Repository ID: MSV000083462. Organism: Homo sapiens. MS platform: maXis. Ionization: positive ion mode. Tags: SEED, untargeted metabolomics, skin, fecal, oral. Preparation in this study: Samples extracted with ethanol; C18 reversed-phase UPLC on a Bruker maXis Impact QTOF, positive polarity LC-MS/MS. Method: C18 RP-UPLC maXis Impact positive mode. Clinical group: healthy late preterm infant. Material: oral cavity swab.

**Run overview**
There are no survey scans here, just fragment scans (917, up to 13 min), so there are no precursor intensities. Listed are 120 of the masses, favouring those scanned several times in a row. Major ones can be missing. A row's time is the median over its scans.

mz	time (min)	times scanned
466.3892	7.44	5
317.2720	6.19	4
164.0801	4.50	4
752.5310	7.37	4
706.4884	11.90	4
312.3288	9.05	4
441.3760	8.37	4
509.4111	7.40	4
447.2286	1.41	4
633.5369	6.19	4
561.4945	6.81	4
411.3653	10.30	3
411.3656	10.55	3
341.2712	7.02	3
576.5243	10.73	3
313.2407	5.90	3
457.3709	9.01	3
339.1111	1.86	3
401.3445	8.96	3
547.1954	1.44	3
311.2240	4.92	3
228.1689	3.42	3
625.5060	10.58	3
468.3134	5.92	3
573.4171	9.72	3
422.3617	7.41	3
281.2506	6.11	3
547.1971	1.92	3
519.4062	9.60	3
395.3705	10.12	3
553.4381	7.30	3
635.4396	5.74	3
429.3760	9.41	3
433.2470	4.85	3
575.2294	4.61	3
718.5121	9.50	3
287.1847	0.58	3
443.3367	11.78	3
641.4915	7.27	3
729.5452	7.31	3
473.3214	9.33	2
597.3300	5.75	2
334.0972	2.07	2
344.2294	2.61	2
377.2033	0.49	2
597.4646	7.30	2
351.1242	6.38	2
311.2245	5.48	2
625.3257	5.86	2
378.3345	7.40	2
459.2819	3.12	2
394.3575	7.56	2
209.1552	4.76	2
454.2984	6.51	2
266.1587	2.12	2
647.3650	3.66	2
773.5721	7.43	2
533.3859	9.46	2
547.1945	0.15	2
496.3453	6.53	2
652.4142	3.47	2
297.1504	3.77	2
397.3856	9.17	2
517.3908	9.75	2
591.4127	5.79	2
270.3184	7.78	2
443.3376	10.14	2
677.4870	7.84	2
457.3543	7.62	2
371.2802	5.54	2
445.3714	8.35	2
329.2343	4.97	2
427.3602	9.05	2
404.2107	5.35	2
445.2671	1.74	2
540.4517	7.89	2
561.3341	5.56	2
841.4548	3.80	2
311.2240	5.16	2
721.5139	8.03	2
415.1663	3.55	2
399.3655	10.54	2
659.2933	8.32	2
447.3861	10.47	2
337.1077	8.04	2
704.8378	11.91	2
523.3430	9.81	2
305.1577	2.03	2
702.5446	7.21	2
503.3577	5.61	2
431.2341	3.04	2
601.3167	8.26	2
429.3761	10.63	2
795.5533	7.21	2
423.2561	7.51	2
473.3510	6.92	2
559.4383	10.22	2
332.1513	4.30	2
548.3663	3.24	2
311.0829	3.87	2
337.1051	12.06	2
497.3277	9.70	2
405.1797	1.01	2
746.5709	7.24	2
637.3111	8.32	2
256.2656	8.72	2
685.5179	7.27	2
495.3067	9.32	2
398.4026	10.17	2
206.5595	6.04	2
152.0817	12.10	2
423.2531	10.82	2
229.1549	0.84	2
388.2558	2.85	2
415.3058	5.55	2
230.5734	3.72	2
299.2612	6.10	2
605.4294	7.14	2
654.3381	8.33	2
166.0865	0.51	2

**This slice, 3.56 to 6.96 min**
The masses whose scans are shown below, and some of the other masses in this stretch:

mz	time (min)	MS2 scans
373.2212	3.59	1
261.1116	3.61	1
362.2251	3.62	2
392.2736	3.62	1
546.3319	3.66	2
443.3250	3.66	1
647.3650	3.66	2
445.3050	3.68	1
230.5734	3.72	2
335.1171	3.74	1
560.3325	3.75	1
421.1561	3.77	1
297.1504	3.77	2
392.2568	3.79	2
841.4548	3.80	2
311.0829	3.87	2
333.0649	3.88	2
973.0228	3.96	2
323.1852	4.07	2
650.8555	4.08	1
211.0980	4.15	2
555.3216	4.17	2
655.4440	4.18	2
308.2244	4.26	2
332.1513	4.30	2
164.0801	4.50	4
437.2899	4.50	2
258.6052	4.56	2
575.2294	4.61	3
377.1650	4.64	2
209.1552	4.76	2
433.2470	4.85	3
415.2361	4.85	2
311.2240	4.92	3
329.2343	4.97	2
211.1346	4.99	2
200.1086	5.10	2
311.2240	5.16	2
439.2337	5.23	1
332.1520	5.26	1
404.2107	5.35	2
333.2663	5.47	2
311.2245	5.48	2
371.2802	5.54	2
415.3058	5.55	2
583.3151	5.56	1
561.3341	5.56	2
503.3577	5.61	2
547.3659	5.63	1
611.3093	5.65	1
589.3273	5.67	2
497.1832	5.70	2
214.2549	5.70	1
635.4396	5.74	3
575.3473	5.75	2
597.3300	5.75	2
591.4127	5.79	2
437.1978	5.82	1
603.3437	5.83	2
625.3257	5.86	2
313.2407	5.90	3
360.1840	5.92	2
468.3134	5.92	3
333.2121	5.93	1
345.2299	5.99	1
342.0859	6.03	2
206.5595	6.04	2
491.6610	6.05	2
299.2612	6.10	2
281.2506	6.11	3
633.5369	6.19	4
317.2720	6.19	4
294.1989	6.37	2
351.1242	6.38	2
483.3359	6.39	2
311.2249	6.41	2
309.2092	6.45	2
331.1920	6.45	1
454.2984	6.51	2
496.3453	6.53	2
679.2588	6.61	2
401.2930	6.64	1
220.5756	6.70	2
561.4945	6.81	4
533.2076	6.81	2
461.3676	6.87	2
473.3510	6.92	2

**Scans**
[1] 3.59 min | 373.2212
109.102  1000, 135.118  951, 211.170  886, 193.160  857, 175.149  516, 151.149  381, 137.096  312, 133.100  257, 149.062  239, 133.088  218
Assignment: C19H33O7+; most likely C19H32O7 as [M+H]+. No structure assigned. Estimated probability 0.96.
Peaks:
  109.102 C8H13+
  133.088 C6H13O3+
  133.100 C10H13+
  135.118 C10H15+
  137.096 C9H13O+
  149.062 C9H9O2+
  151.149 C11H19+
  175.149 C13H19+ loss of C6H14O7
  193.160 C13H21O+ loss of C6H12O6
  211.170 C13H23O2+ loss of C6H10O5
Candidates for C19H32O7 [M+H]+, with the chance of each:
  CC1=CC(=O)CC(C)(C)C1CCC(C)OC1OC(CO)C(O)C(O)C1O: 0.12
  something else: 0.88

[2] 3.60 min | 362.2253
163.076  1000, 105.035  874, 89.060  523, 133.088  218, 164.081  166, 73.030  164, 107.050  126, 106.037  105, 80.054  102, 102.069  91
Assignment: Small ions: 89.060 C4H9O2+, 73.030 C3H5O2+. Formula: undetermined. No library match.

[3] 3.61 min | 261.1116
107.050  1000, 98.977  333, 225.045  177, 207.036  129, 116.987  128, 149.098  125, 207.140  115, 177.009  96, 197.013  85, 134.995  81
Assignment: Tentative composition C15H17O4+. A better scan would help confirm this. Estimated probability 0.67.
Peaks:
  107.050 C7H7O+ loss of C8H10O3
  149.098 C10H13O+ loss of C5H4O3

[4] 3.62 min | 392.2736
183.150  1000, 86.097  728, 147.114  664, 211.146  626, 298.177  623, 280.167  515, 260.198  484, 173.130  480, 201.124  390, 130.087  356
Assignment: Small ions: 86.097 C5H12N+. Formula: undetermined. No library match.

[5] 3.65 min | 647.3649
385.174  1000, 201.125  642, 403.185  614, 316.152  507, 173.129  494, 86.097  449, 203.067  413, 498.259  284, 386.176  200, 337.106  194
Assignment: Tentatively CCC(C)C(NC(=O)C(CC(=O)O)NC(=O)C(N)CO)C(=O)NC(CO)C(=O)NC(CC(C)C)C(=O)NC(CC(C)C)C(=O)O or a related isomer (C28H50N6O11, [M+H]+). Estimated probability 0.51.
Peaks:
  86.097 C5H12N+
  173.129 C8H17N2O2+
  201.125 C9H17N2O3+

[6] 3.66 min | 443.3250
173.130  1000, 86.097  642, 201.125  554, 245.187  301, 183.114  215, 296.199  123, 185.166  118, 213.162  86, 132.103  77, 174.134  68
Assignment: C22H43N4O5+; most likely C22H42N4O5 as [M+H]+. No structure assigned. A better scan would help confirm this. Estimated probability 0.84.
Peaks:
  86.097 C5H12N+
  132.103 C6H14NO2+
  173.130 C8H17N2O2+
  183.114 C9H15N2O2+
  185.166 C10H21N2O+
  201.125 C9H17N2O3+
  213.162 C11H21N2O2+
  245.187 C12H25N2O3+ loss of C10H18N2O2

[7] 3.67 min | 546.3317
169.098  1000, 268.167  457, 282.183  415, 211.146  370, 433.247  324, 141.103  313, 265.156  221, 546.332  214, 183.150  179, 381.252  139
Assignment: Tentatively CCC(C)C(N)C(=O)N1CCCC1C(=O)NC(C)C(=O)NC(C(=O)NC(Cc1ccccc1)C(=O)O)C(C)C or a related isomer (C28H43N5O6, [M+H]+). Estimated probability 0.52. Class: Polypeptides.
Peaks:
  141.103 C7H13N2O+
  169.098 C8H13N2O2+
  183.150 C10H19N2O+
  211.146 C11H19N2O2+
  265.156 C14H21N2O3+
  268.167 C13H22N3O3+
  282.183 C14H24N3O3+
  546.332 C28H44N5O6+ (precursor)
Candidates for C28H43N5O6 [M+H]+, with the chance of each:
  CCC(C)C(N)C(=O)N1CCCC1C(=O)NC(C)C(=O)NC(C(=O)NC(Cc1ccccc1)C(=O)O)C(C)C: 0.41
  CC(C)CC(N)C(=O)N1CCCC1C(=O)NC(C)C(=O)NC(C(=O)NC(Cc1ccccc1)C(=O)O)C(C)C (in silico): 0.04
  something else: 0.55

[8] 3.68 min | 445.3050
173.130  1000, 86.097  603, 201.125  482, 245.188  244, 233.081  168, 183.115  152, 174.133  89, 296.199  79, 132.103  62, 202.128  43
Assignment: C21H41N4O6+; most likely C21H40N4O6 as [M+H]+. No structure assigned. A better scan would help confirm this. Estimated probability 0.83.
Peaks:
  86.097 C5H12N+
  132.103 C6H14NO2+
  173.130 C8H17N2O2+
  183.115 C9H15N2O2+
  201.125 C9H17N2O3+
  245.188 C12H25N2O3+

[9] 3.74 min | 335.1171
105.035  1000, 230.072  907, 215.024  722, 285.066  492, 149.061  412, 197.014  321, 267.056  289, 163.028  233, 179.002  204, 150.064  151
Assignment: Reads as metal adduct ion. Estimated probability 0.66.

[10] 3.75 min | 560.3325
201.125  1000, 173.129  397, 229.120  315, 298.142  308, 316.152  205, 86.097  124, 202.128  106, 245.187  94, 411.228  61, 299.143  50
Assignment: C25H46N5O9+; most likely C25H45N5O9 as [M+H]+. No structure assigned. Estimated probability 0.91. Class: Carboxylic acids and derivatives. A better scan would help confirm this.
Peaks:
  86.097 C5H12N+
  173.129 C8H17N2O2+
  201.125 C9H17N2O3+
  229.120 C10H17N2O4+
  245.187 C12H25N2O3+
  316.152 C13H22N3O6+

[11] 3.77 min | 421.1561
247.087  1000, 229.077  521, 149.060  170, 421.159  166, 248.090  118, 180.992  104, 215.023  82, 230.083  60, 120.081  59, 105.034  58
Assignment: Formula candidates: C19H25N4O5S+ 0.13. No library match.

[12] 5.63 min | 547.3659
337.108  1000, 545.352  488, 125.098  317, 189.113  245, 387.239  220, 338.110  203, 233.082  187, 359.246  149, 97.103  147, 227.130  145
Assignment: Small ions: 97.103 C7H13+. Formula: undetermined. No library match.

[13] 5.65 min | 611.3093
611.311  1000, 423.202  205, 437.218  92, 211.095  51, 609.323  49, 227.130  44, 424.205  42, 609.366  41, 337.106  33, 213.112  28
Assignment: Tentative composition C29H48NaO12+.
Peaks:
  227.130 C12H19O4+
  611.311 C29H48NaO12+ (precursor)

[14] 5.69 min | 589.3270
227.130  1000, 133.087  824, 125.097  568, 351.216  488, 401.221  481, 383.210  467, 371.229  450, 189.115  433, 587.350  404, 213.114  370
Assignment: Tentative composition C29H49O12+.
Peaks:
  125.097 C8H13O+
  133.087 C6H13O3+
  213.114 C11H17O4+
  227.130 C12H19O4+
  351.216 C20H31O5+
  371.229 C16H35O9+
  383.210 C20H31O7+
  401.221 C20H33O8+ loss of C9H16O4

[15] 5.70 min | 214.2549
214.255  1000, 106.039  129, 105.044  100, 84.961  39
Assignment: Tentative composition C14H32N+.

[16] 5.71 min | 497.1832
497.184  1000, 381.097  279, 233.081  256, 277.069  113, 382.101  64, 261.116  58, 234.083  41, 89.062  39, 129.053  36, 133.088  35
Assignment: C25H30NaO9+; most likely C25H30O9 as [M+Na]+. No structure assigned. Estimated probability 0.83. Class: Benzene and substituted derivatives. A better scan would help confirm this.
Peaks:
  89.062 C4H9O2+
  129.053 C4H10NaO3+
  133.088 C6H13O3+
  261.116 C15H17O4+
  381.097 C19H18NaO7+ loss of C6H12O2
  497.184 C25H30NaO9+ (precursor)

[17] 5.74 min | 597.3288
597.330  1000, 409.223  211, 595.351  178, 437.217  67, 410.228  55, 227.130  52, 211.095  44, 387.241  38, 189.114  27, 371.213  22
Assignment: Tentative composition C29H50NaO11+.
Peaks:
  189.114 C9H17O4+
  227.130 C12H19O4+
  437.217 C21H34NaO8+ loss of C8H16O3
  597.330 C29H50NaO11+ (precursor)

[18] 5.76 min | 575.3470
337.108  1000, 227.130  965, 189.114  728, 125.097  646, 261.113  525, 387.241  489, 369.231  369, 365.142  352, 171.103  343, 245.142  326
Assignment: The ion is C29H51O11+. Estimated probability 0.98. Class: Glycerolipids.
Peaks:
  125.097 C8H13O+
  171.103 C9H15O3+
  189.114 C9H17O4+
  227.130 C12H19O4+
  245.142 C12H21O5+
  261.113 C15H17O4+
  365.142 C15H25O10+
  369.231 C20H33O6+
  387.241 C20H35O7+ loss of C9H16O4

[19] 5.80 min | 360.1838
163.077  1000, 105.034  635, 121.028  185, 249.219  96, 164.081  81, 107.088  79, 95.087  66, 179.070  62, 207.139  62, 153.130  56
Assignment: [M+NH4]+ of C20H22O5; best candidate, uncertain: Di(propylene glycol) dibenzoate, CC(COCC(C)OC(=O)c1ccccc1)OC(=O)c1ccccc1. Estimated probability 0.59. Class: Benzene and substituted derivatives.
Peaks:
  95.087 C7H11+
  105.034 C7H5O+
  107.088 C8H11+
  121.028 C7H5O2+
  163.077 C10H11O2+ loss of C10H15NO3
  179.070 C10H11O3+ loss of C10H15NO2
  207.139 C13H19O2+ loss of C7H7NO3
Candidates for C20H22O5 [M+NH4]+, with the chance of each:
  Di(propylene glycol) dibenzoate, CC(COCC(C)OC(=O)c1ccccc1)OC(=O)c1ccccc1: 0.59
  2-(2-benzoyloxypropoxy)propyl benzoate, CC(COC(=O)c1ccccc1)OCC(C)OC(=O)c1ccccc1: 0.14
  2-(1-benzoyloxypropan-2-yloxy)propyl benzoate, CC(COC(=O)c1ccccc1)OC(C)COC(=O)c1ccccc1: 0.06
  3-(3-benzoyloxypropoxy)propyl benzoate, O=C(OCCCOCCCOC(=O)c1ccccc1)c1ccccc1: 0.04
  something else: 0.17

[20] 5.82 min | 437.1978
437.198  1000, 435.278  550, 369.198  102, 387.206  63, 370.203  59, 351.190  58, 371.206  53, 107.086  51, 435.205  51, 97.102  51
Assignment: Tentative composition C24H30NaO6+. A better scan would help confirm this.

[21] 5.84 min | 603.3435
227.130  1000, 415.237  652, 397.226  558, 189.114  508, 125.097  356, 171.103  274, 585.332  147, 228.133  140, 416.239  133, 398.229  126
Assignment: Tentative composition C30H51O12+.
Peaks:
  125.097 C8H13O+
  171.103 C9H15O3+
  189.114 C9H17O4+
  227.130 C12H19O4+
  397.226 C21H33O7+
  415.237 C21H35O8+ loss of C9H16O4
  585.332 C30H49O11+ loss of H2O

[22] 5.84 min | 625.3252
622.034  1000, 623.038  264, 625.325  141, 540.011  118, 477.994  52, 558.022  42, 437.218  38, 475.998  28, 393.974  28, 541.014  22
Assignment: Tentative composition C30H50NaO12+. A better scan would help confirm this. Some main peaks are unassigned, so the spectrum may be mixed.

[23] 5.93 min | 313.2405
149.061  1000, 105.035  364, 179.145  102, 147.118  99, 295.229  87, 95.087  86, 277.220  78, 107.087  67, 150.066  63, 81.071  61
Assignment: The ion is C18H33O4+. A better scan would help confirm this. Estimated probability 0.96.
Peaks:
  81.071 C6H9+
  95.087 C7H11+
  105.035 C7H5O+
  107.087 C8H11+
  147.118 C11H15+
  149.061 C9H9O2+
  179.145 C12H19O+ loss of C6H14O3
  277.220 C18H29O2+ loss of 2 H2O
  295.229 C18H31O3+ loss of H2O

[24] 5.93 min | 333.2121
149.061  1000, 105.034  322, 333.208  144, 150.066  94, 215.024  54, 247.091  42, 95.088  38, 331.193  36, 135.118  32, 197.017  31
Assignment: Formula candidates: C17H33O4S+ 0.26. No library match.

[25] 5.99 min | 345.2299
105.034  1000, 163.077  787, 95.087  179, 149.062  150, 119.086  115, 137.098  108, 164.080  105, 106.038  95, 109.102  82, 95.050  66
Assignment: Tentative composition C18H33O6+. Another ion of the same compound would help confirm this. Estimated probability 0.65.
Peaks:
  95.050 C6H7O+
  95.087 C7H11+
  105.034 C7H5O+
  109.102 C8H13+
  119.086 C9H11+
  137.098 C9H13O+
  149.062 C9H9O2+
  163.077 C10H11O2+

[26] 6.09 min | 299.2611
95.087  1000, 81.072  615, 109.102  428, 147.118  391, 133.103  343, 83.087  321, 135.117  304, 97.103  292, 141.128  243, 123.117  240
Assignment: A weak lead: FA 18:1;O, C18H34O3, [M+H]+. Estimated probability 0.50.
Peaks:
  81.072 C6H9+
  83.087 C6H11+
  95.087 C7H11+
  97.103 C7H13+
  109.102 C8H13+ loss of C10H22O3
  123.117 C9H15+ loss of C9H20O3
  133.103 C10H13+
  135.117 C10H15+
  141.128 C9H17O+ loss of C9H18O2
  147.118 C11H15+

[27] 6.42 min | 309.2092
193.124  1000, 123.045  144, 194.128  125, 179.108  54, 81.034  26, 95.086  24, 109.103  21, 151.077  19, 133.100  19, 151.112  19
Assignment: C18H29O4+; most likely C18H28O4 as [M+H]+. No structure assigned. Estimated probability 0.80.
Peaks:
  123.045 C7H7O2+ loss of C11H22O2
  179.108 C11H15O2+ loss of C7H14O2
  193.124 C12H17O2+ loss of C6H12O2

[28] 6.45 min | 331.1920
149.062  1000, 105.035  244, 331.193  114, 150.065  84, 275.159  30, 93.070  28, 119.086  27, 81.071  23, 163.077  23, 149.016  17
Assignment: Comes out with scan 27, and the two masses fit one molecule, C18H28O4, as [M+H]+ there and [M+Na]+ here. [M+Na]+ of C18H28O4; best candidate, uncertain: 2-(2-heptoxyethoxy)ethyl benzoate, CCCCCCCOCCOCCOC(=O)c1ccccc1. Estimated probability 0.58.
Peaks:
  105.035 C7H5O+
  149.062 C9H9O2+ loss of C9H19NaO2
  331.193 C18H28NaO4+ (precursor)
Candidates for C18H28O4 [M+Na]+, with the chance of each:
  2-(2-heptoxyethoxy)ethyl benzoate, CCCCCCCOCCOCCOC(=O)c1ccccc1: 0.58
  something else: 0.42

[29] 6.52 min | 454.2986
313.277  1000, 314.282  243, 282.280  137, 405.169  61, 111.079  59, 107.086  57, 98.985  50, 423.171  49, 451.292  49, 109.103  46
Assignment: Probably LPE 16:0, C21H44NO7P, as [M+H]+. Estimated probability 0.79.
Peaks:
  98.985 H4O4P+
  107.086 C8H11+
  109.103 C8H13+
  111.079 C7H11O+
  282.280 C18H36NO+ loss of C3H9O6P
  313.277 C19H37O3+ loss of C2H8NO4P

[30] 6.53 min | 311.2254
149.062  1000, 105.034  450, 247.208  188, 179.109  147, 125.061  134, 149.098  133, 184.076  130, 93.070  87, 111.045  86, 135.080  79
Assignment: C18H31O4+; most likely C18H30O4 as [M+H]+. No structure assigned. A better scan would help confirm this. Estimated probability 0.76.
Peaks:
  93.070 C7H9+
  105.034 C7H5O+
  111.045 C6H7O2+
  125.061 C7H9O2+ loss of C11H22O2
  135.080 C9H11O+ loss of C9H20O3
  149.062 C9H9O2+
  149.098 C10H13O+ loss of C8H18O3
  179.109 C11H15O2+ loss of C7H16O2
  247.208 C17H27O+ loss of CH2O2 + H2O

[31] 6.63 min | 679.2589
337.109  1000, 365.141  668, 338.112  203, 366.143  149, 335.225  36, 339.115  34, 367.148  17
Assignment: Formula candidates: C33H43O15+ 0.33; C28H43N2O17+ 0.10; C31H44NaO15+ 0.09. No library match.

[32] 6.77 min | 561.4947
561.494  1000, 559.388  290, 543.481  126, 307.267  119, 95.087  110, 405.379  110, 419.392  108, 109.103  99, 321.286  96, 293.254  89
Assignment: Tentative composition C36H65O4+. Estimated probability 0.76. Class: Fatty Acyls.
Peaks:
  95.087 C7H11+
  109.103 C8H13+
  307.267 C20H35O2+
  405.379 C27H49O2+ loss of C9H16O2
  419.392 C28H51O2+ loss of C8H14O2
  543.481 C36H63O3+ loss of H2O
  561.494 C36H65O4+ (precursor)

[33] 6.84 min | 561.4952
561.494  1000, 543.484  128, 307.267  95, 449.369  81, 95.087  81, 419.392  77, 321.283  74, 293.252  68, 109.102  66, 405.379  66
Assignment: Tentative composition C36H65O4+. Estimated probability 0.76. Class: Fatty Acyls.
Peaks:
  95.087 C7H11+
  109.102 C8H13+
  293.252 C19H33O2+
  307.267 C20H35O2+
  321.283 C21H37O2+
  405.379 C27H49O2+ loss of C9H16O2
  419.392 C28H51O2+ loss of C8H14O2
  449.369 C28H49O4+ loss of C8H16
  543.484 C36H63O3+ loss of H2O
  561.494 C36H65O4+ (precursor)

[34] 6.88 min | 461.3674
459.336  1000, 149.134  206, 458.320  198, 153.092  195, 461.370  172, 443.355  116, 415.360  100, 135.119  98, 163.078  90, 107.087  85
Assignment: Precursor loses H2O to 443.355. Small ions: 149.134 C11H17+, 107.087 C8H11+. Formula: undetermined. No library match.

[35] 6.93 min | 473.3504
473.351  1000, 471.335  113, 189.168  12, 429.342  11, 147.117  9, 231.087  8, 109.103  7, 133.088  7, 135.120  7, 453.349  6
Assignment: Tentative composition C26H49O7+.

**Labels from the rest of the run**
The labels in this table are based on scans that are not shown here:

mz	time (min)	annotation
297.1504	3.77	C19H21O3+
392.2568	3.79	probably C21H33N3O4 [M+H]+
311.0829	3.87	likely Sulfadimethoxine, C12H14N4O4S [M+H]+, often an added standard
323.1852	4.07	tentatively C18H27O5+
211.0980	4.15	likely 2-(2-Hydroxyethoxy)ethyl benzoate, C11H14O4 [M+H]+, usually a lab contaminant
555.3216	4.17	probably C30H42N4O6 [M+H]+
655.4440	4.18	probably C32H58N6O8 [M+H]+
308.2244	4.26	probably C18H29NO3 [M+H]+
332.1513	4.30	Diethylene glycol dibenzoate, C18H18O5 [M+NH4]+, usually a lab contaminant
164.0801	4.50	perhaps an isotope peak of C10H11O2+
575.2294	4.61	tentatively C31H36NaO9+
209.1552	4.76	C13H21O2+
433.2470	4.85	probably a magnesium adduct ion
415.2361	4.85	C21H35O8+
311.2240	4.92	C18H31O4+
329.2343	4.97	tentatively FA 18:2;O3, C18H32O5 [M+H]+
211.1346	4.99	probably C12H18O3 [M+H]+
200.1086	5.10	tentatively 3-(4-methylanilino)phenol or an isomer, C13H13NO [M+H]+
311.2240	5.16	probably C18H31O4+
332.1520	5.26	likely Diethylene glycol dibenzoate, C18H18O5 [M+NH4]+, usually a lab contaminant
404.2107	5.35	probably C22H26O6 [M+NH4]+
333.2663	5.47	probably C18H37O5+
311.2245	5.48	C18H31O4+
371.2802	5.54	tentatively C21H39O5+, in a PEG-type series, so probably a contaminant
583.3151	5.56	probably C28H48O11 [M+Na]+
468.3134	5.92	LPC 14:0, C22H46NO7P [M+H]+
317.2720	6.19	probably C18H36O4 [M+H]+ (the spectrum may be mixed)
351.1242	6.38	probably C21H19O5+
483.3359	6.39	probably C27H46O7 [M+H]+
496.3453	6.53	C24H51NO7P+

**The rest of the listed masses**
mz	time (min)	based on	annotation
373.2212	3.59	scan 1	probably C19H32O7 [M+H]+
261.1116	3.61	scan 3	tentatively C15H17O4+
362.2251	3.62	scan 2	unassigned
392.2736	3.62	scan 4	unassigned
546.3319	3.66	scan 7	tentatively CCC(C)C(N)C(=O)N1CCCC1C(=O)NC(C)C(=O)NC(C(=O)NC(Cc1ccccc1)C(=O)O)C(C)C or an isomer, C28H43N5O6 [M+H]+
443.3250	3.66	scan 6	probably C22H42N4O5 [M+H]+
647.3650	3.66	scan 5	tentatively CCC(C)C(NC(=O)C(CC(=O)O)NC(=O)C(N)CO)C(=O)NC(CO)C(=O)NC(CC(C)C)C(=O)NC(CC(C)C)C(=O)O or an isomer, C28H50N6O11 [M+H]+
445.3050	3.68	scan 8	probably C21H40N4O6 [M+H]+
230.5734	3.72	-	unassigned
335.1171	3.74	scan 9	probably a metal adduct ion
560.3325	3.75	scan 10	probably C25H45N5O9 [M+H]+
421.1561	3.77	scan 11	unassigned
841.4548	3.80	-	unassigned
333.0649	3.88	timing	probably [M+Na]+ of the molecule that gives 311.0829 (likely Sulfadimethoxine), often an added standard
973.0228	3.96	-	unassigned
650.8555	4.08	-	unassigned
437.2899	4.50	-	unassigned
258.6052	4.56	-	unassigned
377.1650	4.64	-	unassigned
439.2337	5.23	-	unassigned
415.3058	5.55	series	likely an ethoxylated polymer, one of a series with steps of C2H4O
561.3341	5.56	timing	probably [M+H]+ of the molecule that gives 583.3151 (C28H48O11)
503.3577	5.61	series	likely an ethoxylated polymer, one of a series with steps of C2H4O
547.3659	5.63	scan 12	unassigned
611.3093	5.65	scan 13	tentatively C29H48NaO12+
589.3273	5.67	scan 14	tentatively C29H49O12+
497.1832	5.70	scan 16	probably C25H30O9 [M+Na]+
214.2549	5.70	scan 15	tentatively C14H32N+
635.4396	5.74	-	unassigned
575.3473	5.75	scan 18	C29H51O11+
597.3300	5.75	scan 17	tentatively C29H50NaO11+
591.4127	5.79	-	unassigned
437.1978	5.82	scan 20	tentatively C24H30NaO6+
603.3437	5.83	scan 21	tentatively C30H51O12+
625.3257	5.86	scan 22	tentatively C30H50NaO12+ (the spectrum may be mixed)
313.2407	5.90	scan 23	probably C18H33O4+
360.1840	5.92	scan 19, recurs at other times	tentatively Di(propylene glycol) dibenzoate, C20H22O5 [M+NH4]+, usually a lab contaminant (perhaps background, or a peak's tail)
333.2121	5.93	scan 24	unassigned
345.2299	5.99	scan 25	tentatively C18H33O6+
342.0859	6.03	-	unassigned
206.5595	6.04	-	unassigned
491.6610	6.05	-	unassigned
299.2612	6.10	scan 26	tentatively FA 18:1;O, C18H34O3 [M+H]+
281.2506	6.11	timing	probably [M+H-H2O]+ of the molecule that gives 299.2612 (tentatively FA 18:1;O)
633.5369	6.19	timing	probably [2M+H]+ of the molecule that gives 317.2720 (C18H36O4)
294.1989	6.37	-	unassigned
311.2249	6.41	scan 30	probably C18H30O4 [M+H]+
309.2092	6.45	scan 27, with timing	probably [M+H]+ of the molecule that gives 331.1920 (tentatively 2-(2-heptoxyethoxy)ethyl benzoate), usually a lab contaminant
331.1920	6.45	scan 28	tentatively 2-(2-heptoxyethoxy)ethyl benzoate, C18H28O4 [M+Na]+, usually a lab contaminant
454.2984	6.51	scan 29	likely LPE 16:0, C21H44NO7P [M+H]+
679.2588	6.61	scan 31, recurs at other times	unassigned (perhaps background, or a peak's tail)
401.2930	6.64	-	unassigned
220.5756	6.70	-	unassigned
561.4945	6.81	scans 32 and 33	tentatively C36H65O4+
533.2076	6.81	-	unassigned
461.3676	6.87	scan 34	unassigned
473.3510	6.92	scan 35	tentatively C26H49O7+

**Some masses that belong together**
- At 3.87 min, 2 masses probably come from one molecule, likely Sulfadimethoxine (C12H14N4O4S), often an added standard: 311.0829 [M+H]+ and 333.0649 [M+Na]+.
- At 5.56 min, 2 masses probably come from one molecule, C28H48O11: 583.3151 [M+Na]+ and 561.3341 [M+H]+.
- At 6.10 min, 2 masses probably come from one molecule, tentatively FA 18:1;O (C18H34O3): 299.2612 [M+H]+ and 281.2506 [M+H-H2O]+.
- At 6.19 min, 2 masses probably come from one molecule, C18H36O4: 317.2720 [M+H]+ and 633.5369 [2M+H]+.
- At 6.45 min, 2 masses probably come from one molecule, tentatively 2-(2-heptoxyethoxy)ethyl benzoate (C18H28O4), usually a lab contaminant: 331.1920 [M+Na]+ and 309.2092 [M+H]+.